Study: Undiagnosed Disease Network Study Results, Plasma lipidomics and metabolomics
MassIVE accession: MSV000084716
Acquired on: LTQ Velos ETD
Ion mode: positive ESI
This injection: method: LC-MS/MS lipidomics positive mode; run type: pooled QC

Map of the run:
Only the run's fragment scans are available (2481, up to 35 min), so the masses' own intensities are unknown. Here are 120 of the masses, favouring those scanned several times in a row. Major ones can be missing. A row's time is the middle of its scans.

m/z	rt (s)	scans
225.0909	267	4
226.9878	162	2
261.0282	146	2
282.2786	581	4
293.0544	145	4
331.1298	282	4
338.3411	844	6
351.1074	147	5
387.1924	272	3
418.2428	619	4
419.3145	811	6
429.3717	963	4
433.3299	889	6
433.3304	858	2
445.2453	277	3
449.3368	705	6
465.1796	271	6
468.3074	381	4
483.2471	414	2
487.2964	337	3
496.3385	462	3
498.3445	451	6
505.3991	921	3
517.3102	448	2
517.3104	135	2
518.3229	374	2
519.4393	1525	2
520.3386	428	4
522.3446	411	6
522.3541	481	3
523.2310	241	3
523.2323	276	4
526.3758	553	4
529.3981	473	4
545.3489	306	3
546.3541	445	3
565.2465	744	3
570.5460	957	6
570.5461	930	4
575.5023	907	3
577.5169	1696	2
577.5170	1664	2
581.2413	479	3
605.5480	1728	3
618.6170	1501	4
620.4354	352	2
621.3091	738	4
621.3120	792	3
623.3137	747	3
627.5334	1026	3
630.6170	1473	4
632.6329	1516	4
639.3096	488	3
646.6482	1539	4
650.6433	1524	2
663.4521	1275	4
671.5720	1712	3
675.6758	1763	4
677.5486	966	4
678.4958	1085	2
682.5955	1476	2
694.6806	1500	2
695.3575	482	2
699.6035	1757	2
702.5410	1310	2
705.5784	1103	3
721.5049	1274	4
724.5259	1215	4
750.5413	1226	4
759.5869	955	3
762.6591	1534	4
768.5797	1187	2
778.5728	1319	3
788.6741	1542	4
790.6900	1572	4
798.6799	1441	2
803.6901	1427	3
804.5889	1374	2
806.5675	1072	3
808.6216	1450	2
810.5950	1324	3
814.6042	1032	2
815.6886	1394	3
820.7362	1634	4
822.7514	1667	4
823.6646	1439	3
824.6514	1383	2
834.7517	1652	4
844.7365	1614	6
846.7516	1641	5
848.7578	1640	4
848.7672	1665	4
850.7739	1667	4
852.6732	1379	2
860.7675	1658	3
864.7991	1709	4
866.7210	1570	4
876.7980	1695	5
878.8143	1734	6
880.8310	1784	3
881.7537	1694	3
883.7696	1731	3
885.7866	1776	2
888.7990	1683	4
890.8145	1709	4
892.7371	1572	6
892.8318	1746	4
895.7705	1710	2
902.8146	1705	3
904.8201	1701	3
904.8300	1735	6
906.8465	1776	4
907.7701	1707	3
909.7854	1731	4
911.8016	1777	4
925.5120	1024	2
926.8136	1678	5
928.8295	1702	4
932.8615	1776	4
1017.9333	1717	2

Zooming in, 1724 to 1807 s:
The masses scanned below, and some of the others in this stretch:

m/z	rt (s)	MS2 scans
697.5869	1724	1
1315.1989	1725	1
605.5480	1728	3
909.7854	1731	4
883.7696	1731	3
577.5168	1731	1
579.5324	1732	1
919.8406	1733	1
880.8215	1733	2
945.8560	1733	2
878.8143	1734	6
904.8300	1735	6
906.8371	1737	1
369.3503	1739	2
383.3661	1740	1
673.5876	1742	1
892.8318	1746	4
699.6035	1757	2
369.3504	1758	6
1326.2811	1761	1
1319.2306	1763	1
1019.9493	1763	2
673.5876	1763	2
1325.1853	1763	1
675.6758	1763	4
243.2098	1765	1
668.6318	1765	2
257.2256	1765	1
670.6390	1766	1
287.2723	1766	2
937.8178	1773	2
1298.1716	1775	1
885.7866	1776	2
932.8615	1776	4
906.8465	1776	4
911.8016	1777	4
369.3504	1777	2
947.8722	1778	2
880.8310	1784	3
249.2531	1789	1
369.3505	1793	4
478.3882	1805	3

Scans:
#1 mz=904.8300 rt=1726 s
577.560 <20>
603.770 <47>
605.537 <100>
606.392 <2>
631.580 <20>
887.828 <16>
Tentative composition C57H110NO6+. (p = 0.81).
Peak assignments:
  605.537 C38H71NO4+•
  887.828 C57H109NO5+•

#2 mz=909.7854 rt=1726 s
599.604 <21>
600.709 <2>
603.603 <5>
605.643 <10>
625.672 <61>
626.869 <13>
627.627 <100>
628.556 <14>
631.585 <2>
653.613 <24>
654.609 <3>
The ion is C57H106NaO6+. This scan alone may not settle the call.

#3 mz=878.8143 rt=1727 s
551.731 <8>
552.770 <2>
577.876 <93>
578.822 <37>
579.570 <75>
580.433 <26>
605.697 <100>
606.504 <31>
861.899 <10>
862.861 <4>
Likely formula C55H104O6 ([M+NH4]+, ion C55H108NO6+). Much of the strong signal is not assigned to this ion.

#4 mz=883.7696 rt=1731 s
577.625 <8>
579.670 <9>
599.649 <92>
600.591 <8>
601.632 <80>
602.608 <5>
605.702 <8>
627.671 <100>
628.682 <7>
Appears at about the same time as scan 3, and together they fit one molecule, C55H104O6, as [M+NH4]+ there and [M+Na]+ here. So this ion is probably C55H104NaO6+.

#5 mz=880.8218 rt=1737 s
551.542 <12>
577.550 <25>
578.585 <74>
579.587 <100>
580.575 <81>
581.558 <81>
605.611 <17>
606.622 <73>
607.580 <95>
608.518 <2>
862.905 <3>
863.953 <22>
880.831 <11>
The ion is C55H108NO6+. What was isolated is the M+2 isotope of that ion.

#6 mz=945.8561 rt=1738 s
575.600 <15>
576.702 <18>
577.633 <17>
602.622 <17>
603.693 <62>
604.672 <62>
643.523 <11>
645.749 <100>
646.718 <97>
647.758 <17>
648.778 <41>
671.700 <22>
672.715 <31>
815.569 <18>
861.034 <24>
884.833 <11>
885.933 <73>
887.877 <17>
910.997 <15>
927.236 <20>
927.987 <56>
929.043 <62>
Tentative composition C59H113N2O6+. This ion alone may not settle the call.

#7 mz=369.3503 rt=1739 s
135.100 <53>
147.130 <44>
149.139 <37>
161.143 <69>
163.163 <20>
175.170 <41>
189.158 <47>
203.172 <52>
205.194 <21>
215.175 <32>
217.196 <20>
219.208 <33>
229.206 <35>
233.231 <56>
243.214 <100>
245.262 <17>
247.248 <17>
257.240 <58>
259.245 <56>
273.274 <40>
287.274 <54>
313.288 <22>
Tentative composition C27H45+. This scan alone may not settle the call. Much of the strong signal is not assigned to this ion.

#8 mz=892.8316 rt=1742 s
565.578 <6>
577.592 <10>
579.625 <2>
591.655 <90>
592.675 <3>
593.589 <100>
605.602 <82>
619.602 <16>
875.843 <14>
Tentative composition C56H110NO6+. This scan alone may not settle the call.

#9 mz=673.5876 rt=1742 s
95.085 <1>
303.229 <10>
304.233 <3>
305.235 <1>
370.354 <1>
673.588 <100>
Likely formula C45H78O2 ([M+Na]+, ion C45H78NaO2+). This scan alone may not settle the call. (p = 0.76).
Peak assignments:
  95.085 C7H11+
  303.229 C18H32NaO2+
  673.588 C45H78NaO2+ precursor

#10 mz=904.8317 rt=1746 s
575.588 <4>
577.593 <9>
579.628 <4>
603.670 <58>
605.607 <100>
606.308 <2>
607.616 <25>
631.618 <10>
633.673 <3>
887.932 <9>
Tentative composition C57H110NO6+. This scan alone may not settle the call.

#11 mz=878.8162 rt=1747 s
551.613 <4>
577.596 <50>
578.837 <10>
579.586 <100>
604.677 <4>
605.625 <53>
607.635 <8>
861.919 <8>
Tentative composition C55H108NO6+.

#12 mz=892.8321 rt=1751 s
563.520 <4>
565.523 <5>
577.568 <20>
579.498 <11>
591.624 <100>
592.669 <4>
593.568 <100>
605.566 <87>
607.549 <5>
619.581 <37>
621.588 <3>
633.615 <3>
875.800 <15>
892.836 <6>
Tentative composition C56H110NO6+. This scan alone may not settle the call.

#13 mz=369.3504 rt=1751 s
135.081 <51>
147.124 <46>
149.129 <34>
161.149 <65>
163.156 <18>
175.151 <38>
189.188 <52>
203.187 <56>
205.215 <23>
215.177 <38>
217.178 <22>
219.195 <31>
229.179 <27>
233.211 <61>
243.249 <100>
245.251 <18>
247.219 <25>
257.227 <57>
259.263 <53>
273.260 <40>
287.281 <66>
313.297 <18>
Tentative composition C27H45+. This scan alone may not settle the call. Much of the strong signal is not assigned to this ion.

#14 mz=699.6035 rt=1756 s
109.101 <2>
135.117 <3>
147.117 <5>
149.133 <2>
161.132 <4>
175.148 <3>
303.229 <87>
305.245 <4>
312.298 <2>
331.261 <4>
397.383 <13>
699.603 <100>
Tentatively SE 29:1/18:2, CCCCCC=CCC=CCCCCCCCC(=O)OC1CCC2(C)C(=CCC3C2CCC2(C)C(C(C)CCC(CC)C(C)C)CCC32)C1 or a related isomer (C47H80O2, [M+Na]+). (p = 0.59).
Peak assignments:
  147.117 C11H15+
  161.132 C12H17+
  303.229 C18H32NaO2+
  305.245 C18H34NaO2+
  331.261 C20H36NaO2+
  397.383 C29H49+
  699.603 C47H80NaO2+ precursor

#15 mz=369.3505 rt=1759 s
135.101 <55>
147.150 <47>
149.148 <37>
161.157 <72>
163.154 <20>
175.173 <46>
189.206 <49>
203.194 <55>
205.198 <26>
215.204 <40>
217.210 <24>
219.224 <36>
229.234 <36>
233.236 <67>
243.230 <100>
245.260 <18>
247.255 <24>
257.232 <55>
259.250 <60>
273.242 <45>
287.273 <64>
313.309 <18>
The ion is C27H45+. This scan alone may not settle the call. Much of the strong signal is not assigned to this ion.

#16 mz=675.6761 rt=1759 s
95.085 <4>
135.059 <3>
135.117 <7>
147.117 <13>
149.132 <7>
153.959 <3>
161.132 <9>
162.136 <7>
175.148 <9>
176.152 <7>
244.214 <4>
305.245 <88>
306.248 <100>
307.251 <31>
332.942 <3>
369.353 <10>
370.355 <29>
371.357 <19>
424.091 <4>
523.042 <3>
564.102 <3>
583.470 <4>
Fragments with one fitting formula: 161.132 C12H17+, 149.132 C11H17+, 147.117 C11H15+, 135.117 C10H15+.

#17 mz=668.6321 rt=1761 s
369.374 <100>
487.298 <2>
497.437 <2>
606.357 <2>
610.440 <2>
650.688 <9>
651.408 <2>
Tentative composition C45H82NO2+. (p = 0.54).
Peak assignments:
  369.374 C24H49O2+

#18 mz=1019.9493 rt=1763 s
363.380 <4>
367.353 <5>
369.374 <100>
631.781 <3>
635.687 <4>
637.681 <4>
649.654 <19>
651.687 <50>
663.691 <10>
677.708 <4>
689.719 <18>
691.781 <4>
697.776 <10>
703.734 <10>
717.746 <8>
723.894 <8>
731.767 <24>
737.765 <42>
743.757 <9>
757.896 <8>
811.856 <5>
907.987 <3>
Tentative composition C72H123O2+. This scan alone may not settle the call.

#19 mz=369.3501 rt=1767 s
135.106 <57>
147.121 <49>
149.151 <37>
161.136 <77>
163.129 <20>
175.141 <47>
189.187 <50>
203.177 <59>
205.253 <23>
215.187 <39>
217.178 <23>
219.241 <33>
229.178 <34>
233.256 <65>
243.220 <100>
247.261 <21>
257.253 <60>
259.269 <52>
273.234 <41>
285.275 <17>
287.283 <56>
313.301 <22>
Tentative composition C27H45+. This scan alone may not settle the call. Much of the strong signal is not assigned to this ion.

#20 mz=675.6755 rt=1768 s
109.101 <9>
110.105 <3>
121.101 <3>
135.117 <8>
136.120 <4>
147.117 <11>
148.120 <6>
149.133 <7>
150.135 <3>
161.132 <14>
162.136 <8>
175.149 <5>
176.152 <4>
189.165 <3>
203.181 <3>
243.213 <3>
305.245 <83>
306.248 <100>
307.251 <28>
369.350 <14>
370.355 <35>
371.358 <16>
Fragments with one fitting formula: 161.132 C12H17+, 147.117 C11H15+, 135.117 C10H15+, 109.101 C8H13+.

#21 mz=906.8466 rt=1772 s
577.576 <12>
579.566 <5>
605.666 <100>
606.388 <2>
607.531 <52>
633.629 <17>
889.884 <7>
Tentative composition C57H112NO6+.

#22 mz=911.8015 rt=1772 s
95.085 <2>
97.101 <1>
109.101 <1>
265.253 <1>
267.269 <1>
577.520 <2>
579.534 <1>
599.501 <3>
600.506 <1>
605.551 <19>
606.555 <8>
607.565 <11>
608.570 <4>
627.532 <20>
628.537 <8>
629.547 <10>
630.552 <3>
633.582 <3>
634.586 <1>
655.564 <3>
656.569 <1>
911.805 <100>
Likely formula C57H108O6 ([M+Na]+, ion C57H108NaO6+). (p = 0.87). Likely class: Glycerolipids.
Peak assignments:
  95.085 C7H11+
  97.101 C7H13+
  109.101 C8H13+
  265.253 C18H33O+
  267.269 C18H35O+
  577.520 C37H69O4+
  579.534 C37H71O4+
  599.501 C37H68NaO4+
  605.551 C39H73O4+
  607.565 C39H75O4+
  627.532 C39H72NaO4+
  633.582 C41H77O4+
  655.564 C41H76NaO4+
  911.805 C57H108NaO6+ precursor

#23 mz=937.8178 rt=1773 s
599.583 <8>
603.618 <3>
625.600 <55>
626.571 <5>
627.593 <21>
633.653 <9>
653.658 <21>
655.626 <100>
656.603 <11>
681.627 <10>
The ion is C59H110NaO6+. This scan alone may not settle the call.

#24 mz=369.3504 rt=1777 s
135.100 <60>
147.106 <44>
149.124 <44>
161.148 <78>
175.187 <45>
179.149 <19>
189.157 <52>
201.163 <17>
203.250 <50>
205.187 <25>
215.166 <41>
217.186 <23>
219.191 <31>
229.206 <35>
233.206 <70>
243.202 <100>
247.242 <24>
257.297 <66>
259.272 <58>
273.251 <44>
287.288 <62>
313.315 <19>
Tentative composition C27H45+. This scan alone may not settle the call. Much of the strong signal is not assigned to this ion.

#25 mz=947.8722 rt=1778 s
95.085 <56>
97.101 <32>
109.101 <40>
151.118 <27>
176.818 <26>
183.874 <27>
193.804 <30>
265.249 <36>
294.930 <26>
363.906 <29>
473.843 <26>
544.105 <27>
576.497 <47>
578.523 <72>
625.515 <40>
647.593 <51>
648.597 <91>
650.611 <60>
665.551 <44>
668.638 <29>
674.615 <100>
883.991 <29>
Tentative composition C59H115N2O6+. This ion alone may not settle the call.

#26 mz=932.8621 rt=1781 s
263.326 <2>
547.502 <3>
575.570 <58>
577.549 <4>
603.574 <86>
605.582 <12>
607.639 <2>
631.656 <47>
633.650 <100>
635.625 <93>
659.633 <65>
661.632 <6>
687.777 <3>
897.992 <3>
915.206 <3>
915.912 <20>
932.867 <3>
Tentative composition C59H114NO6+. This scan alone may not settle the call.

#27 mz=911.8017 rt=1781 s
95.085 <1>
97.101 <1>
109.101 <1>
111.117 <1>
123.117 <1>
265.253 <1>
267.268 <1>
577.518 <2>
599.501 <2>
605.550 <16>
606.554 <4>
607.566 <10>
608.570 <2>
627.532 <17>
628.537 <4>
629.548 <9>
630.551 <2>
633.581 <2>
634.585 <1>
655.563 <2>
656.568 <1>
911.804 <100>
Likely formula C57H108O6 ([M+Na]+, ion C57H108NaO6+). (p = 0.87). Likely class: Glycerolipids.
Peak assignments:
  95.085 C7H11+
  97.101 C7H13+
  109.101 C8H13+
  265.253 C18H33O+
  267.268 C18H35O+
  577.518 C37H69O4+
  599.501 C37H68NaO4+
  605.550 C39H73O4+
  607.566 C39H75O4+
  627.532 C39H72NaO4+
  633.581 C41H77O4+
  655.563 C41H76NaO4+
  911.804 C57H108NaO6+ precursor

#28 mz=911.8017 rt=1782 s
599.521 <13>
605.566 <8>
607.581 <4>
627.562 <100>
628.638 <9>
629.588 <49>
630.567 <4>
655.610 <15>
The ion is C57H108NaO6+. This scan alone may not settle the call.

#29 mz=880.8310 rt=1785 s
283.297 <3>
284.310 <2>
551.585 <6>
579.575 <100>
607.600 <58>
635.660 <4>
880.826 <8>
The ion is C55H110NO6+.

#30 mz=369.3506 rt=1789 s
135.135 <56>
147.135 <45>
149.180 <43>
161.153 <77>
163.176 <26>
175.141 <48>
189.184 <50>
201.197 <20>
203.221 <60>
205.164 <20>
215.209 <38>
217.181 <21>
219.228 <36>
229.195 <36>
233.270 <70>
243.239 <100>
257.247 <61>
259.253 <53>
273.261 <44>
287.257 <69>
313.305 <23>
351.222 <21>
Tentative composition C27H45+. This scan alone may not settle the call. Much of the strong signal is not assigned to this ion.

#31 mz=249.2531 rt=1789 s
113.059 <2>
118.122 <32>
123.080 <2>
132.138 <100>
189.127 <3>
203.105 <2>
Fragments with one fitting formula: 132.138 C7H18NO+, 118.122 C6H16NO+.

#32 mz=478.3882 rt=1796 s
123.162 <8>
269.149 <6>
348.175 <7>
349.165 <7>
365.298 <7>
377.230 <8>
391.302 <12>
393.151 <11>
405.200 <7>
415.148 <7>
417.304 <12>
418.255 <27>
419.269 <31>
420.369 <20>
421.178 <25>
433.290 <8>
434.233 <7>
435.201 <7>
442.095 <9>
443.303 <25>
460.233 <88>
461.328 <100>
Tentative composition C29H52NO4+.

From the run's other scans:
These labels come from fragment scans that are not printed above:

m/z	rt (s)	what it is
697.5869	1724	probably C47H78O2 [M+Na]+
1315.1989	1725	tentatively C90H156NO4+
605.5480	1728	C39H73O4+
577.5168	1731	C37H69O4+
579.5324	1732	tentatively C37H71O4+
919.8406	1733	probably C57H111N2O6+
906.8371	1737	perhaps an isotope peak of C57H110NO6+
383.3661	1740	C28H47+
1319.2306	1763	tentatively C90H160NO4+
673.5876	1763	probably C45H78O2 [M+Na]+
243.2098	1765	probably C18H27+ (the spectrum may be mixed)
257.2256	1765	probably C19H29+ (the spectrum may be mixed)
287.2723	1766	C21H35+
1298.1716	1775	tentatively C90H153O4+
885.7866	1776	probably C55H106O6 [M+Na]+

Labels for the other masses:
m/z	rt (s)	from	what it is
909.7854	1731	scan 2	probably C57H106NaO6+
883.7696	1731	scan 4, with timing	probably [M+Na]+ of the molecule that gives 878.8143 (C55H104O6)
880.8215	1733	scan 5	perhaps an isotope peak of C55H108NO6+
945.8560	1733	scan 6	tentatively C59H113N2O6+
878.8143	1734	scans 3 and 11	probably C55H104O6 [M+NH4]+ (the spectrum may be mixed)
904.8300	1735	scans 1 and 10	tentatively C57H110NO6+
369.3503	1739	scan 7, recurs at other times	tentatively C27H45+ (the spectrum may be mixed) (perhaps background, or a peak's tail)
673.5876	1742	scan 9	probably C45H78O2 [M+Na]+
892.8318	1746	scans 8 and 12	tentatively C56H110NO6+
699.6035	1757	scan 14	tentatively SE 29:1/18:2 or an isomer, C47H80O2 [M+Na]+
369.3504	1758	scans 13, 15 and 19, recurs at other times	tentatively C27H45+ (the spectrum may be mixed) (perhaps background, or a peak's tail)
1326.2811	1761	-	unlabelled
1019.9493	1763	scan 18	tentatively C72H123O2+
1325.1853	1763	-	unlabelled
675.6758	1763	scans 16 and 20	unlabelled
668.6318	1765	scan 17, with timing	probably [M+NH4]+ of the molecule that gives 673.5876 (C45H78O2)
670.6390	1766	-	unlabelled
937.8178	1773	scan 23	probably C59H110NaO6+
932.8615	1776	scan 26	tentatively C59H114NO6+
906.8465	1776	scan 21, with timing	probably [M+NH4]+ of the molecule that gives 911.8016 (C57H108O6)
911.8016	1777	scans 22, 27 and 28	probably C57H108O6 [M+Na]+
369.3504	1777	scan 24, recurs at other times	tentatively C27H45+ (the spectrum may be mixed) (perhaps background, or a peak's tail)
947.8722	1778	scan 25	tentatively C59H115N2O6+
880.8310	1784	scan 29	probably C55H110NO6+
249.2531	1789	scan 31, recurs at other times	unlabelled (perhaps background, or a peak's tail)
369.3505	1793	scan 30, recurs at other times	tentatively C27H45+ (the spectrum may be mixed) (perhaps background, or a peak's tail)
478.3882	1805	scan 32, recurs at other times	tentatively C29H52NO4+ (perhaps background, or a peak's tail)

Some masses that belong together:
- At 1734 s, 2 masses probably come from one molecule, C55H104O6: 878.8143 [M+NH4]+ and 883.7696 [M+Na]+.
- At 1763 s, 2 masses probably come from one molecule, C45H78O2: 673.5876 [M+Na]+ and 668.6318 [M+NH4]+.
- At 1777 s, 2 masses probably come from one molecule, C57H108O6: 911.8016 [M+Na]+ and 906.8465 [M+NH4]+.